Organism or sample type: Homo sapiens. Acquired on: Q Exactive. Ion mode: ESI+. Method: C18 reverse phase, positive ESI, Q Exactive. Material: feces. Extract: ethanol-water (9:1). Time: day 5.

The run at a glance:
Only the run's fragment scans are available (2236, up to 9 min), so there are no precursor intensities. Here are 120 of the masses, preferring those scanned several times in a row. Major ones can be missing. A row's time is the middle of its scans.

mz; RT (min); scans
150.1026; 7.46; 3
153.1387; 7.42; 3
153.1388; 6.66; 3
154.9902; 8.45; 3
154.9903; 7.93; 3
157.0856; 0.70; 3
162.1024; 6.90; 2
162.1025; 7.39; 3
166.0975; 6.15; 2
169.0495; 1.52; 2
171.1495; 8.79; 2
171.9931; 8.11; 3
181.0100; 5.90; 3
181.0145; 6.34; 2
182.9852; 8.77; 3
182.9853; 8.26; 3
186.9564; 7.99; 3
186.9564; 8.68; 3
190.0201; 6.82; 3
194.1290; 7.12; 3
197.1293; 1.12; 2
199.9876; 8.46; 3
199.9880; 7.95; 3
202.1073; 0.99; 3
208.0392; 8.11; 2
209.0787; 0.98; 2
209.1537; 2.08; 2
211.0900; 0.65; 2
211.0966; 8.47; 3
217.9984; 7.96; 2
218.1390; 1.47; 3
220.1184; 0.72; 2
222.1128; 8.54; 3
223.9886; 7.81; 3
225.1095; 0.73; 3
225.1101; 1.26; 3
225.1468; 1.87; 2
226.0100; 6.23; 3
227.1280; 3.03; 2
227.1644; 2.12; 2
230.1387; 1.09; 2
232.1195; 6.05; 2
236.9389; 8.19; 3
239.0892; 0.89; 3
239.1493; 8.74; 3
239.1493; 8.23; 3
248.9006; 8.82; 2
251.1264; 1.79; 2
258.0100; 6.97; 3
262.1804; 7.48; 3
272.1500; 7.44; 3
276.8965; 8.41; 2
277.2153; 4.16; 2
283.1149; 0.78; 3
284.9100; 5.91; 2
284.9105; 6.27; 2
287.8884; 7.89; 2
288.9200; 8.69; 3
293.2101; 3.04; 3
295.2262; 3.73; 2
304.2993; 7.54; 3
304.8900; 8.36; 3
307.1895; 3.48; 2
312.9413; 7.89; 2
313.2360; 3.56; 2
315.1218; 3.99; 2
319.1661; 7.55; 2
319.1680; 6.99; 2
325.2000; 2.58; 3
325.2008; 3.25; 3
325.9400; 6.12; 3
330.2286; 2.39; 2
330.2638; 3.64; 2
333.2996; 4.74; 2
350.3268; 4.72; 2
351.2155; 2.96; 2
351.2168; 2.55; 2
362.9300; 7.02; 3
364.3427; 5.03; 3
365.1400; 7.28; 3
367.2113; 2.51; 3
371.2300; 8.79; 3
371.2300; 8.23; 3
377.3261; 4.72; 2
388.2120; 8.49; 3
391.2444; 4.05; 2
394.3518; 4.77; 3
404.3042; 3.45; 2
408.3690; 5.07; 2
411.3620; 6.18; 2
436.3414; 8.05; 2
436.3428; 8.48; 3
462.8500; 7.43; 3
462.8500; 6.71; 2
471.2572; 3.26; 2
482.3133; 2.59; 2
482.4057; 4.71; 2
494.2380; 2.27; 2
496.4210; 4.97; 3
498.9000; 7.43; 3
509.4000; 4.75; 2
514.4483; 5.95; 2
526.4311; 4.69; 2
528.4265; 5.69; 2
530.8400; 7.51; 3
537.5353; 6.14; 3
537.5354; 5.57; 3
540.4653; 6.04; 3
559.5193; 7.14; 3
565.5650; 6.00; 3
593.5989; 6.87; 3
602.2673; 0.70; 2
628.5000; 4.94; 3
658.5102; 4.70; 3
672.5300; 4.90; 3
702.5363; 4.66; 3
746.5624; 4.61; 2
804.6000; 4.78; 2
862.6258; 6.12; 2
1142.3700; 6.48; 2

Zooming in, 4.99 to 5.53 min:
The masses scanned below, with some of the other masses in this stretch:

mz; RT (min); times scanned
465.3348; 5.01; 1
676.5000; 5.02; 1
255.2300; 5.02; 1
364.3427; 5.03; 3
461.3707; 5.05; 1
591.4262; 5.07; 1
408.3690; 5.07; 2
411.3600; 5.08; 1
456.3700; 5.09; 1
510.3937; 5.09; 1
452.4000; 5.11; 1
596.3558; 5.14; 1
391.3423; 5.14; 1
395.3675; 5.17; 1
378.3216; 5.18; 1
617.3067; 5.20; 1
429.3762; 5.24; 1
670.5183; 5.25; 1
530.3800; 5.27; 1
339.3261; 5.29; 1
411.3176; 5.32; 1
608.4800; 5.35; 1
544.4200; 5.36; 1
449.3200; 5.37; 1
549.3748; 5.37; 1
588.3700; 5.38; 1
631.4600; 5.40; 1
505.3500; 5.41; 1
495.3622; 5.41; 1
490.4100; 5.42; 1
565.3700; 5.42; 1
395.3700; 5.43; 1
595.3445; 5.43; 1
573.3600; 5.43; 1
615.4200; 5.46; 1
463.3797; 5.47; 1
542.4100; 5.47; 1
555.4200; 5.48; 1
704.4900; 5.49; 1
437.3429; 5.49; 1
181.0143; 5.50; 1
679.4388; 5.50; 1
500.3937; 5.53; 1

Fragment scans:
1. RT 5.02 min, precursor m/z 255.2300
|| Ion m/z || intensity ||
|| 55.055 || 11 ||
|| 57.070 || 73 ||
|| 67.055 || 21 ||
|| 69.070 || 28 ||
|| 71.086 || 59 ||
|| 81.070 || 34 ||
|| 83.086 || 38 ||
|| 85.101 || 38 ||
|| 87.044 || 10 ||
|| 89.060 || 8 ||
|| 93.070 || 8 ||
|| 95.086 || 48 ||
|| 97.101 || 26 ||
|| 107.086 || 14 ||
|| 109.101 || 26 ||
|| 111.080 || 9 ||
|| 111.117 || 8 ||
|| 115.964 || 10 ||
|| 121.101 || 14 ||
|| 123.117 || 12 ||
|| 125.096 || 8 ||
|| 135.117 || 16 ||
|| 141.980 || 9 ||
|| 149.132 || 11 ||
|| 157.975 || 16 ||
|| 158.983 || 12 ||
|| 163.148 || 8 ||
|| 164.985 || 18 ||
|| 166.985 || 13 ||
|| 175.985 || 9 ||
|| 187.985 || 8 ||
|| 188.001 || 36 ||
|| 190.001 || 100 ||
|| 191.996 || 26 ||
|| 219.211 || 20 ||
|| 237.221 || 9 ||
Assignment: Tentative composition C16H31O2+. This scan alone may not settle the call.
Annotated peaks:
55.055 = C4H7+
57.070 = C4H9+
67.055 = C5H7+
69.070 = C5H9+
71.086 = C5H11+
81.070 = C6H9+
83.086 = C6H11+
85.101 = C6H13+
87.044 = C4H7O2+
93.070 = C7H9+
95.086 = C7H11+
97.101 = C7H13+
107.086 = C8H11+
109.101 = C8H13+
111.080 = C7H11O+
111.117 = C8H15+
121.101 = C9H13+
123.117 = C9H15+
125.096 = C8H13O+
135.117 = C10H15+
219.211 = C16H27+ loss of 2 H2O
237.221 = C16H29O+ loss of H2O

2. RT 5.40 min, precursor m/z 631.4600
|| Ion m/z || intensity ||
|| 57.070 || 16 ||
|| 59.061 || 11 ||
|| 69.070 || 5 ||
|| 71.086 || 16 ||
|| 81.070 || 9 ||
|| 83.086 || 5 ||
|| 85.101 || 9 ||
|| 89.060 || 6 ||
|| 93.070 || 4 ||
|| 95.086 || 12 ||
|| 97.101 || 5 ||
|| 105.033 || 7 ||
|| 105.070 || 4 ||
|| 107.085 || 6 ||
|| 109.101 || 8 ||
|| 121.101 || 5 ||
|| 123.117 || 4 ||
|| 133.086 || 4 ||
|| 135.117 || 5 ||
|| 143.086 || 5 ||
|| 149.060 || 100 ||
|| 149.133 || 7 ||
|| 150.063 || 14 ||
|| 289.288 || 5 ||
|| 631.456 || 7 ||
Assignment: Small ions: 149.133 C11H17+, 135.117 C10H15+, 109.101 C8H13+, 107.085 C8H11+, 97.101 C7H13+, 95.086 C7H11+, 89.060 C4H9O2+, 85.101 C6H13+, 83.086 C6H11+, 81.070 C6H9+, 71.086 C5H11+, 69.070 C5H9+, 59.061 C2H7N2+, 57.070 C4H9+.

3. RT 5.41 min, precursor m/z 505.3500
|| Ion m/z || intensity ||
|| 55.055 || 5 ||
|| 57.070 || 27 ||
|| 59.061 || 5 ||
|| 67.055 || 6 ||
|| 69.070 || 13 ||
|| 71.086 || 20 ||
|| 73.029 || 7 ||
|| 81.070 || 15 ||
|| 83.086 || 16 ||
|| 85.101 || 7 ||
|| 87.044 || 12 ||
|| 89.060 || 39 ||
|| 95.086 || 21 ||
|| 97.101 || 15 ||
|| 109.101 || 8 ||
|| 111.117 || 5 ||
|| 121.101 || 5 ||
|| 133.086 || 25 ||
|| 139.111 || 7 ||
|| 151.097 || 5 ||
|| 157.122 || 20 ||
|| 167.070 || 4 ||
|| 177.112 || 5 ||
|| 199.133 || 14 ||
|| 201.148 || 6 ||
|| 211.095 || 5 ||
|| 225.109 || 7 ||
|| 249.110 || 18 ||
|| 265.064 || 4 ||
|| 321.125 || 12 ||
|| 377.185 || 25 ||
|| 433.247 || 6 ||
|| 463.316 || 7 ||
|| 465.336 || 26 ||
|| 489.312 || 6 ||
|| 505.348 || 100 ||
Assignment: Small ions: 121.101 C9H13+, 111.117 C8H15+, 109.101 C8H13+, 97.101 C7H13+, 95.086 C7H11+, 89.060 C4H9O2+, 87.044 C4H7O2+, 85.101 C6H13+, 83.086 C6H11+, 81.070 C6H9+, 73.029 C3H5O2+, 71.086 C5H11+, 69.070 C5H9+, 67.055 C5H7+, 59.061 C2H7N2+, 57.070 C4H9+, 55.055 C4H7+. Often a marker: 89.060 (polyethylene glycol unit); isomers are possible.

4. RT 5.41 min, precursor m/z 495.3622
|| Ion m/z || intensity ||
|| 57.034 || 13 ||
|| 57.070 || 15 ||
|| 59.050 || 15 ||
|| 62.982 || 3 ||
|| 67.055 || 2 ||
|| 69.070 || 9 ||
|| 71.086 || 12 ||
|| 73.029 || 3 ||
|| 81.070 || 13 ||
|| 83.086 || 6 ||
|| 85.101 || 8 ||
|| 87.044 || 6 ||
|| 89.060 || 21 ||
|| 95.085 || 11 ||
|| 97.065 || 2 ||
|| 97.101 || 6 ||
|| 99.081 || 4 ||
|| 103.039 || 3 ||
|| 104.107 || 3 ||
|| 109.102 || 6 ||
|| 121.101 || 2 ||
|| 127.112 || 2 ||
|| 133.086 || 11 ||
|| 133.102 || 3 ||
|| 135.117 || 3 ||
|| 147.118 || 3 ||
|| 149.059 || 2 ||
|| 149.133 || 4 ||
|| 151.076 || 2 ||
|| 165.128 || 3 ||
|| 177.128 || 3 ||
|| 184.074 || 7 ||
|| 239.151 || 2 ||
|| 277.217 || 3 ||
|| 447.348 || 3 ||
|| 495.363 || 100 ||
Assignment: Small ions: 165.128 C11H17O+, 149.133 C11H17+, 147.118 C11H15+, 135.117 C10H15+, 133.102 C10H13+, 121.101 C9H13+, 109.102 C8H13+, 104.107 C5H14NO+, 103.039 C4H7O3+, 97.101 C7H13+, 95.085 C7H11+, 89.060 C4H9O2+, 87.044 C4H7O2+, 85.101 C6H13+, 83.086 C6H11+, 81.070 C6H9+, 73.029 C3H5O2+, 71.086 C5H11+, 69.070 C5H9+, 67.055 C5H7+, 59.050 C3H7O+, 57.070 C4H9+, 57.034 C3H5O+. Often a marker: 104.107 (choline), 89.060 (polyethylene glycol unit); isomers are possible.

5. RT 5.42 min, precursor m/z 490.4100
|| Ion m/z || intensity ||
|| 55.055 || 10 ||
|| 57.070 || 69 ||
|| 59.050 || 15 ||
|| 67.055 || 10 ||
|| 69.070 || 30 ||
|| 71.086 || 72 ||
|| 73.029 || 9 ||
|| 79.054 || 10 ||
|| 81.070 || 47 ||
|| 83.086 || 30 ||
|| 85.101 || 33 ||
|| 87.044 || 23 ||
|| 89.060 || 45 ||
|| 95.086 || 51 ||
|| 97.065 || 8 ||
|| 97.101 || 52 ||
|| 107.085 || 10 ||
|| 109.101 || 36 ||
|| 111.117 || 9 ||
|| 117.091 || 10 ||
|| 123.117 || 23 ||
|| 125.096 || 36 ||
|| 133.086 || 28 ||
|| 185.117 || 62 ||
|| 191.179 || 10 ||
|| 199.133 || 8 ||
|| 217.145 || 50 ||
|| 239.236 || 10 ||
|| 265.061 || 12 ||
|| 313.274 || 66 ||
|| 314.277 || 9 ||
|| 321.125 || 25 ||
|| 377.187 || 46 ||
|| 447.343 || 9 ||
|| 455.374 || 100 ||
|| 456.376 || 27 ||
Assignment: Tentative composition C27H56NO6+.
Annotated peaks:
55.055 = C4H7+
57.070 = C4H9+
59.050 = C3H7O+
67.055 = C5H7+
69.070 = C5H9+
71.086 = C5H11+
73.029 = C3H5O2+
79.054 = C6H7+
81.070 = C6H9+
83.086 = C6H11+
85.101 = C6H13+
87.044 = C4H7O2+
95.086 = C7H11+
97.065 = C6H9O+
97.101 = C7H13+
107.085 = C8H11+
109.101 = C8H13+
111.117 = C8H15+
117.091 = C6H13O2+
123.117 = C9H15+
125.096 = C8H13O+
185.117 = C10H17O3+
191.179 = C14H23+
199.133 = C11H19O3+
217.145 = C11H21O4+
239.236 = C16H31O+
313.274 = C19H37O3+
455.374 = C27H51O5+ loss of H2O + NH3

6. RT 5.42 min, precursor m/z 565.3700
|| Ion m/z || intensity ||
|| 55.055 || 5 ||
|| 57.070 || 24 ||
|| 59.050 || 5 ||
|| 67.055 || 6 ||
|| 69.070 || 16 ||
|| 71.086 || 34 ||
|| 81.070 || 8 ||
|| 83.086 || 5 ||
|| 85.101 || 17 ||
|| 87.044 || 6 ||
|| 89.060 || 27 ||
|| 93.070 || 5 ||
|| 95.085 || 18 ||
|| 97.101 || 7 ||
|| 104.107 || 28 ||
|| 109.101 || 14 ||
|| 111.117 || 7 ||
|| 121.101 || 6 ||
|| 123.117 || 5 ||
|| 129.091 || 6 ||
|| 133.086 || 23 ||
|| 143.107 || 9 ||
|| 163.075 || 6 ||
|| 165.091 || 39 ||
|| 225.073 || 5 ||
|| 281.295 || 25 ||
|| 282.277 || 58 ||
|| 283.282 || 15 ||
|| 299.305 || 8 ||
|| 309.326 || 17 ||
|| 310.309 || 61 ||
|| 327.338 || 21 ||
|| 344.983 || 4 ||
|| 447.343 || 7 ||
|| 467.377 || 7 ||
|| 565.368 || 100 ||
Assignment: Tentative composition C31H53N2O5S+. The call may need more than this one scan.
Annotated peaks:
55.055 = C4H7+
57.070 = C4H9+
59.050 = C3H7O+
67.055 = C5H7+
69.070 = C5H9+
71.086 = C5H11+
81.070 = C6H9+
83.086 = C6H11+
85.101 = C6H13+
87.044 = C4H7O2+
93.070 = C7H9+
95.085 = C7H11+
97.101 = C7H13+
104.107 = C5H14NO+
109.101 = C8H13+
111.117 = C8H15+
121.101 = C9H13+
123.117 = C9H15+
129.091 = C7H13O2+
143.107 = C8H15O2+
163.075 = C10H11O2+
165.091 = C10H13O2+
225.073 = C15H13S+
281.295 = C18H37N2+
299.305 = C18H39N2O+
309.326 = C20H41N2+
310.309 = C20H40NO+
327.338 = C20H43N2O+
447.343 = C27H47N2OS+
565.368 = C31H53N2O5S+ (precursor)

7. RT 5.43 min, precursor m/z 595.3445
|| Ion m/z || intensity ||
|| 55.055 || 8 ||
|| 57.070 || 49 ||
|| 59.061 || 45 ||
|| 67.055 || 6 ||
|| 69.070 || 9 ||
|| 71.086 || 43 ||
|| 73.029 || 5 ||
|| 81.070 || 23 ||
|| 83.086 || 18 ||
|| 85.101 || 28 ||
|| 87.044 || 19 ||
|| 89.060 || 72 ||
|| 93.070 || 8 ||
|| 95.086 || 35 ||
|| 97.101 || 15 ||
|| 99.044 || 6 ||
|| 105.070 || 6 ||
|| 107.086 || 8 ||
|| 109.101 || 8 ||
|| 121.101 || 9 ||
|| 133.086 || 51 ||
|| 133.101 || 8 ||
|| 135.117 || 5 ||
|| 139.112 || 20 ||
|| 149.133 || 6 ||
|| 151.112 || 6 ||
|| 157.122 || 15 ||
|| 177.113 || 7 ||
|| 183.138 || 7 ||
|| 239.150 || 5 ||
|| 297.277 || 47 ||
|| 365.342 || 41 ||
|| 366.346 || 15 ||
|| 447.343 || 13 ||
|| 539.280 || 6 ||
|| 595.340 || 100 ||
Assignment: Small ions: 151.112 C10H15O+, 149.133 C11H17+, 135.117 C10H15+, 133.101 C10H13+, 121.101 C9H13+, 109.101 C8H13+, 107.086 C8H11+, 105.070 C8H9+, 97.101 C7H13+, 95.086 C7H11+, 93.070 C7H9+, 89.060 C4H9O2+, 87.044 C4H7O2+, 85.101 C6H13+, 83.086 C6H11+, 81.070 C6H9+, 73.029 C3H5O2+, 71.086 C5H11+, 69.070 C5H9+, 67.055 C5H7+, 59.061 C2H7N2+, 57.070 C4H9+, 55.055 C4H7+. Often a marker: 89.060 (polyethylene glycol unit); isomers are possible.

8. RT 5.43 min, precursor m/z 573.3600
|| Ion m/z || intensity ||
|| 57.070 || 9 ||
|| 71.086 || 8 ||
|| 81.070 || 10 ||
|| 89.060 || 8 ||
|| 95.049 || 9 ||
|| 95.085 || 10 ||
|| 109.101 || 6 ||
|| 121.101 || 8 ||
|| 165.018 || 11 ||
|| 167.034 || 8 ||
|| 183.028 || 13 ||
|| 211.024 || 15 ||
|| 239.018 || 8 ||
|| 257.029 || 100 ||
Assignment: Small ions: 121.101 C9H13+, 109.101 C8H13+, 95.085 C7H11+, 89.060 C4H9O2+, 81.070 C6H9+, 71.086 C5H11+, 57.070 C4H9+.

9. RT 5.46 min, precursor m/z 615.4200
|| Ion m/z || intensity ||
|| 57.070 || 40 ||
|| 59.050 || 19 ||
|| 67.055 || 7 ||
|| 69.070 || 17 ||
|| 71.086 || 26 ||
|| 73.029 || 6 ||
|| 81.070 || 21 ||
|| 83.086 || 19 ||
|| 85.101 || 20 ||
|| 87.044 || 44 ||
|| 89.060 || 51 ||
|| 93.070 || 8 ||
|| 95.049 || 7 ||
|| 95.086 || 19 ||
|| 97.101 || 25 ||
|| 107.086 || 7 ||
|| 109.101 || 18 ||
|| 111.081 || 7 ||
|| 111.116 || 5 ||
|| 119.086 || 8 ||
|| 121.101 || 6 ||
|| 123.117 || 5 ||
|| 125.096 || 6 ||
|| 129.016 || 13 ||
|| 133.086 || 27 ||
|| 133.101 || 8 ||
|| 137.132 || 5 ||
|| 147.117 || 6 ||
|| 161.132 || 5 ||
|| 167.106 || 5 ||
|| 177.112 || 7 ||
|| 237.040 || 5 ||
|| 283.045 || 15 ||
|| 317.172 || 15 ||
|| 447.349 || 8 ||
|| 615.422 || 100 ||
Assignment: Tentative composition C35H60NaO7+. This scan alone may not settle the call.
Annotated peaks:
57.070 = C4H9+
59.050 = C3H7O+
67.055 = C5H7+
69.070 = C5H9+
71.086 = C5H11+
73.029 = C3H5O2+
81.070 = C6H9+
83.086 = C6H11+
85.101 = C6H13+
87.044 = C4H7O2+
93.070 = C7H9+
95.049 = C6H7O+
95.086 = C7H11+
97.101 = C7H13+
107.086 = C8H11+
109.101 = C8H13+
111.081 = C7H11O+
111.116 = C8H15+
119.086 = C9H11+
121.101 = C9H13+
123.117 = C9H15+
125.096 = C8H13O+
129.016 = C3H6NaO4+
133.101 = C10H13+
137.132 = C10H17+
147.117 = C11H15+
161.132 = C12H17+
167.106 = C10H15O2+
237.040 = C11H9O6+
317.172 = C17H26NaO4+
447.349 = C28H47O4+
615.422 = C35H60NaO7+ (precursor)

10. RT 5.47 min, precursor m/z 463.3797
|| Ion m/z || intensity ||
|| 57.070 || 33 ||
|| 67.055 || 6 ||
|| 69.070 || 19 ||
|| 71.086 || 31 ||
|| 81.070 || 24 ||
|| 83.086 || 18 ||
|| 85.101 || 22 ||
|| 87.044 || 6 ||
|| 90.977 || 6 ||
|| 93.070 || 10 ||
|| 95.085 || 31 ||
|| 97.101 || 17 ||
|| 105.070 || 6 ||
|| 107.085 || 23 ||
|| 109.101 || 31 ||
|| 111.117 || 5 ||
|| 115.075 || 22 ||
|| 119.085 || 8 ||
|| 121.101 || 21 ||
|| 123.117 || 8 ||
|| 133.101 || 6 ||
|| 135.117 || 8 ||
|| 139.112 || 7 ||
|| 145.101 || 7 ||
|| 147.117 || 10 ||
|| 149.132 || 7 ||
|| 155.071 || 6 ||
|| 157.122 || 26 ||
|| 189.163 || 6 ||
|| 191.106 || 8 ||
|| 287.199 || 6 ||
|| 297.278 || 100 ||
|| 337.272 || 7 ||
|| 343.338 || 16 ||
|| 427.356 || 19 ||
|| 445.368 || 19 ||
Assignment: Ion C29H51O4+, likely [M+H]+ of C29H50O4; structure open. This scan alone may not settle the call.
Candidates for C29H50O4 [M+H]+, with the chance of each:
CCC(CCC(C)C1CCC2C3COC(=O)C4CC(O)C(O)CC4(C)C3CCC12C)C(C)C, p=25%
5alpha,6beta-dihydroxycholestan-3beta-yl acetate, CC(=O)OC1CCC2(C)C3CCC4(C)C(C(C)CCCC(C)C)CCC4C3CC(O)C2(O)C1, p=13%
CC(=O)OC1CC2C3CCC(C(C)CCCC(C)C)C3(C)CCC2C2(C)CCC(O)CC12O, p=4%
something else, p=58%
Annotated peaks:
57.070 = C4H9+
67.055 = C5H7+
69.070 = C5H9+
71.086 = C5H11+
81.070 = C6H9+
83.086 = C6H11+
85.101 = C6H13+
87.044 = C4H7O2+
93.070 = C7H9+
95.085 = C7H11+
97.101 = C7H13+
105.070 = C8H9+
107.085 = C8H11+
109.101 = C8H13+
111.117 = C8H15+
115.075 = C6H11O2+
119.085 = C9H11+
121.101 = C9H13+
123.117 = C9H15+
133.101 = C10H13+
135.117 = C10H15+
139.112 = C9H15O+
145.101 = C11H13+
147.117 = C11H15+
149.132 = C11H17+
155.071 = C8H11O3+
157.122 = C9H17O2+
189.163 = C14H21+
191.106 = C12H15O2+
297.278 = C19H37O2+
337.272 = C21H37O3+
343.338 = C25H43+
427.356 = C29H47O2+ loss of 2 H2O
445.368 = C29H49O3+ loss of H2O

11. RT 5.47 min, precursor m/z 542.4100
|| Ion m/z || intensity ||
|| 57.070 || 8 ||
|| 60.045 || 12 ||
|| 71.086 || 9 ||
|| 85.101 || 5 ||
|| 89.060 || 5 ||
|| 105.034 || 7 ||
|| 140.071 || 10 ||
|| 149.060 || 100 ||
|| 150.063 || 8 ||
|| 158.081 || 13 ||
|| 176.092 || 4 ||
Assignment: [M+NH4]+ of C30H52O7; a weak lead is CCCCCCCCCCCCCOCCOCCOCCOCCOCCOC(=O)c1ccccc1 or something close to it. Class: Benzene and substituted derivatives.
Annotated peaks:
57.070 = C4H9+
71.086 = C5H11+
85.101 = C6H13+
105.034 = C7H5O+
149.060 = C9H9O2+
158.081 = C7H12NO3+
176.092 = C7H14NO4+

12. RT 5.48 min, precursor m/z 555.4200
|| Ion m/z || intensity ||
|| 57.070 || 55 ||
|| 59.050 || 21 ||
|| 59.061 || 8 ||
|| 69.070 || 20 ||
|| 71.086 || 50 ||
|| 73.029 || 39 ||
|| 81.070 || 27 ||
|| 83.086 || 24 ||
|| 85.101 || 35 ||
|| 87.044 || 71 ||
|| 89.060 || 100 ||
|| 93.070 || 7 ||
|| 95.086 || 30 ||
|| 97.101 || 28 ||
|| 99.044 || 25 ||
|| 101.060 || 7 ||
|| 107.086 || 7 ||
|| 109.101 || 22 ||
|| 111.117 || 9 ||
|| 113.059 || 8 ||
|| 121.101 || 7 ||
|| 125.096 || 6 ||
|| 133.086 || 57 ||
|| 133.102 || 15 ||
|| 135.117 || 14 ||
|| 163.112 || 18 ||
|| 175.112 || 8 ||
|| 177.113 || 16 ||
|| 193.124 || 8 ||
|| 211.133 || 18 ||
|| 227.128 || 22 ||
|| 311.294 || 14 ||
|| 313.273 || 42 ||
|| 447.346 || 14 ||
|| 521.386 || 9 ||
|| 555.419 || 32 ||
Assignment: Small ions: 135.117 C10H15+, 133.102 C10H13+, 121.101 C9H13+, 111.117 C8H15+, 109.101 C8H13+, 107.086 C8H11+, 97.101 C7H13+, 95.086 C7H11+, 93.070 C7H9+, 89.060 C4H9O2+, 87.044 C4H7O2+, 85.101 C6H13+, 83.086 C6H11+, 81.070 C6H9+, 73.029 C3H5O2+, 71.086 C5H11+, 69.070 C5H9+, 59.061 C2H7N2+, 59.050 C3H7O+, 57.070 C4H9+. Often a marker: 89.060 (polyethylene glycol unit); isomers are possible.

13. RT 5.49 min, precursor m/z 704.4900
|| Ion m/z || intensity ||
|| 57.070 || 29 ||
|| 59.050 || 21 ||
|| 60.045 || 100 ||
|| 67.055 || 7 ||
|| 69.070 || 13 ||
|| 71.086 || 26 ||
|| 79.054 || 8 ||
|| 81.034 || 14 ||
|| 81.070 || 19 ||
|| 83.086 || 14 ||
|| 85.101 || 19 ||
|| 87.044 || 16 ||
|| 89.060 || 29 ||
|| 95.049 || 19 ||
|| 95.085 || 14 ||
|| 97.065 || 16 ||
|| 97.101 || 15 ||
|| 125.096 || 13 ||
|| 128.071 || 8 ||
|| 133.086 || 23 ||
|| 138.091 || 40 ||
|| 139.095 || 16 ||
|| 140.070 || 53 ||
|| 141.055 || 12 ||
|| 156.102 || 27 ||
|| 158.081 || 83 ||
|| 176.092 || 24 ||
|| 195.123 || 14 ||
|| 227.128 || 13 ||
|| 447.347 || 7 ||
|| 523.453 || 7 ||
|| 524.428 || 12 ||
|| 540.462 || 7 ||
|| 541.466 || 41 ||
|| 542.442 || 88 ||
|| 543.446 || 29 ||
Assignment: Neutral losses: C6H12O6 to 524.428. Small ions: 97.101 C7H13+, 95.085 C7H11+, 89.060 C4H9O2+, 87.044 C4H7O2+, 85.101 C6H13+, 83.086 C6H11+, 81.070 C6H9+, 79.054 C6H7+, 71.086 C5H11+, 69.070 C5H9+, 67.055 C5H7+, 60.045 C2H6NO+, 59.050 C3H7O+, 57.070 C4H9+. Often a marker: 89.060 (polyethylene glycol unit); isomers are possible.

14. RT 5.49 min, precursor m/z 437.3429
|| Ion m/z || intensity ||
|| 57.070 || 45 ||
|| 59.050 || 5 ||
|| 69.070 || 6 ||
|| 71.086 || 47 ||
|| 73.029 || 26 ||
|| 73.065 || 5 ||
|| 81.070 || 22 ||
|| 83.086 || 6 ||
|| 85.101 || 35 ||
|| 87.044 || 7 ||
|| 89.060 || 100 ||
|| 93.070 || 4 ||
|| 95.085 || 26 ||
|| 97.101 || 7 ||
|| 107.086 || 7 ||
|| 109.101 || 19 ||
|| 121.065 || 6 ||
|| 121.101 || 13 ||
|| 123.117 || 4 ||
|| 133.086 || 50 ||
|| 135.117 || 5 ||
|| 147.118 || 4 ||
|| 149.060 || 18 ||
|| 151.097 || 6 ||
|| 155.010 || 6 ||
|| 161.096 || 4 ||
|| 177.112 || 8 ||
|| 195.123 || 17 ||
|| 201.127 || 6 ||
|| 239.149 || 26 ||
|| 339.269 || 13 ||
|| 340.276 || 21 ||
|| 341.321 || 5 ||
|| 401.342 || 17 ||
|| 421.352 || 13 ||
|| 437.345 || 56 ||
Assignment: Small ions: 135.117 C10H15+, 121.101 C9H13+, 109.101 C8H13+, 107.086 C8H11+, 97.101 C7H13+, 95.085 C7H11+, 89.060 C4H9O2+, 87.044 C4H7O2+, 85.101 C6H13+, 83.086 C6H11+, 81.070 C6H9+, 73.029 C3H5O2+, 71.086 C5H11+, 69.070 C5H9+, 59.050 C3H7O+, 57.070 C4H9+. Often a marker: 89.060 (polyethylene glycol unit); isomers are possible.

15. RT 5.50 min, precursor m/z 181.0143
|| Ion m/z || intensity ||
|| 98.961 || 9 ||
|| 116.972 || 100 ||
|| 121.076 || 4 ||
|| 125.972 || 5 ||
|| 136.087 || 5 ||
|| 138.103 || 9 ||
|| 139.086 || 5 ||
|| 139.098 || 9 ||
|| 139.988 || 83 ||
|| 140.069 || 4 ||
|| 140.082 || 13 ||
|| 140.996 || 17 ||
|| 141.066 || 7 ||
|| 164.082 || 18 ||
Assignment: Reads as nickel adduct ion (NiC6H9N3+).

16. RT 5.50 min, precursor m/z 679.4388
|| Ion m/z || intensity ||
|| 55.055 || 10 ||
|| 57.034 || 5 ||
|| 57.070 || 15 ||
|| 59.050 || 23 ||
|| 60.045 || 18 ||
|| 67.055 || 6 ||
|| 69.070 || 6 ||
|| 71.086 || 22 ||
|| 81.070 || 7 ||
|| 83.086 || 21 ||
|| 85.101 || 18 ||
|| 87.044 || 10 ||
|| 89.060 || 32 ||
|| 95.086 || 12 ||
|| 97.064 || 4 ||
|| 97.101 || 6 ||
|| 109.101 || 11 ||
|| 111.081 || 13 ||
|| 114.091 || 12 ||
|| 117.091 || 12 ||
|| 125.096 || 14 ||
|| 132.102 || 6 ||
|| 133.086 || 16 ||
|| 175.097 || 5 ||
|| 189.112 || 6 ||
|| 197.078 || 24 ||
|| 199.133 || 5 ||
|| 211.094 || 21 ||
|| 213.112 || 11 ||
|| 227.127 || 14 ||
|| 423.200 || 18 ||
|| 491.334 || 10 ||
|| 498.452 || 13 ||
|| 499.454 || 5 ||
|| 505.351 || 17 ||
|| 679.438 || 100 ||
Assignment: Tentative composition C36H64NaO10+.
Annotated peaks:
55.055 = C4H7+
57.034 = C3H5O+
57.070 = C4H9+
59.050 = C3H7O+
67.055 = C5H7+
69.070 = C5H9+
71.086 = C5H11+
81.070 = C6H9+
83.086 = C6H11+
85.101 = C6H13+
87.044 = C4H7O2+
95.086 = C7H11+
97.064 = C6H9O+
97.101 = C7H13+
109.101 = C8H13+
111.081 = C7H11O+
117.091 = C6H13O2+
125.096 = C8H13O+
175.097 = C8H15O4+
189.112 = C9H17O4+
197.078 = C8H14NaO4+
199.133 = C11H19O3+
211.094 = C9H16NaO4+
213.112 = C11H17O4+
227.127 = C12H19O4+
423.200 = C20H32NaO8+
679.438 = C36H64NaO10+ (precursor)

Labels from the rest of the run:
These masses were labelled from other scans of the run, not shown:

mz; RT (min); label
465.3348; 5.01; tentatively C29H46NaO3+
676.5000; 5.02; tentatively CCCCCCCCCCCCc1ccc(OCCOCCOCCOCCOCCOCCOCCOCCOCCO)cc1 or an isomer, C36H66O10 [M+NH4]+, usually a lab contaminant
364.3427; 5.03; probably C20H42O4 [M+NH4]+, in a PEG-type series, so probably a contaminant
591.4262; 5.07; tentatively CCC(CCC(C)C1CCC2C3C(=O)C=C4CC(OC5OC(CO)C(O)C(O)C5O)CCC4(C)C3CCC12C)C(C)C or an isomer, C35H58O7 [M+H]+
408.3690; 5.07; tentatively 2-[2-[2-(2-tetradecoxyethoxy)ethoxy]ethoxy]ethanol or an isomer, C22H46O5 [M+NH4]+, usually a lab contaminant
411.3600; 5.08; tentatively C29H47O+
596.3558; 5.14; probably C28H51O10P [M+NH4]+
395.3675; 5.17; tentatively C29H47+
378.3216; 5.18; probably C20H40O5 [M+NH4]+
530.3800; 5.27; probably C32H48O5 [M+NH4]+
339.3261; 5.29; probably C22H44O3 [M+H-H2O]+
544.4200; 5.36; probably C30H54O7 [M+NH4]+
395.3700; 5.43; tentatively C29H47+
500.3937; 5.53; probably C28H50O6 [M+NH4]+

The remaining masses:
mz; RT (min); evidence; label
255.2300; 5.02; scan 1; tentatively C16H31O2+
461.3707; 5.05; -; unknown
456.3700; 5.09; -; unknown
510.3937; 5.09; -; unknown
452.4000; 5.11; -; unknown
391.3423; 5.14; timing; probably [M+H]+ of the molecule that gives 408.3690 (C22H46O5), usually a lab contaminant
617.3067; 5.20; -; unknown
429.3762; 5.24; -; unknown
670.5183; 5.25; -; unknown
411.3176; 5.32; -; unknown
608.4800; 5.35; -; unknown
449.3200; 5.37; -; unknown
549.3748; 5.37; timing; probably [M+Na]+ of the molecule that gives 544.4200 (C30H54O7)
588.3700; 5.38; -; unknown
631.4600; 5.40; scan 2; unknown
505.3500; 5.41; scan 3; unknown
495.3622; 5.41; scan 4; unknown
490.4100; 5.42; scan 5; tentatively C27H56NO6+
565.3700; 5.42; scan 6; tentatively C31H53N2O5S+
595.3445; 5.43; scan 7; unknown
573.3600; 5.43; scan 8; unknown
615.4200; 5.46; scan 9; tentatively C35H60NaO7+
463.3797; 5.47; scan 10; probably C29H50O4 [M+H]+
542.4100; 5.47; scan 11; tentatively CCCCCCCCCCCCCOCCOCCOCCOCCOCCOC(=O)c1ccccc1 or an isomer, C30H52O7 [M+NH4]+, usually a lab contaminant
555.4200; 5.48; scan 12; unknown
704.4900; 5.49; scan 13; unknown
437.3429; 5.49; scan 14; unknown
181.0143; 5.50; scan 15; probably a nickel adduct ion
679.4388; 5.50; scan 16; tentatively C36H64NaO10+

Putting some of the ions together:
- At 5.07 min, 2 masses probably come from one molecule, tentatively 2-[2-[2-(2-tetradecoxyethoxy)ethoxy]ethoxy]ethanol or an isomer (C22H46O5), usually a lab contaminant: 408.3690 [M+NH4]+ and 391.3423 [M+H]+.
- At 5.36 min, 2 masses probably come from one molecule, C30H54O7: 544.4200 [M+NH4]+ and 549.3748 [M+Na]+.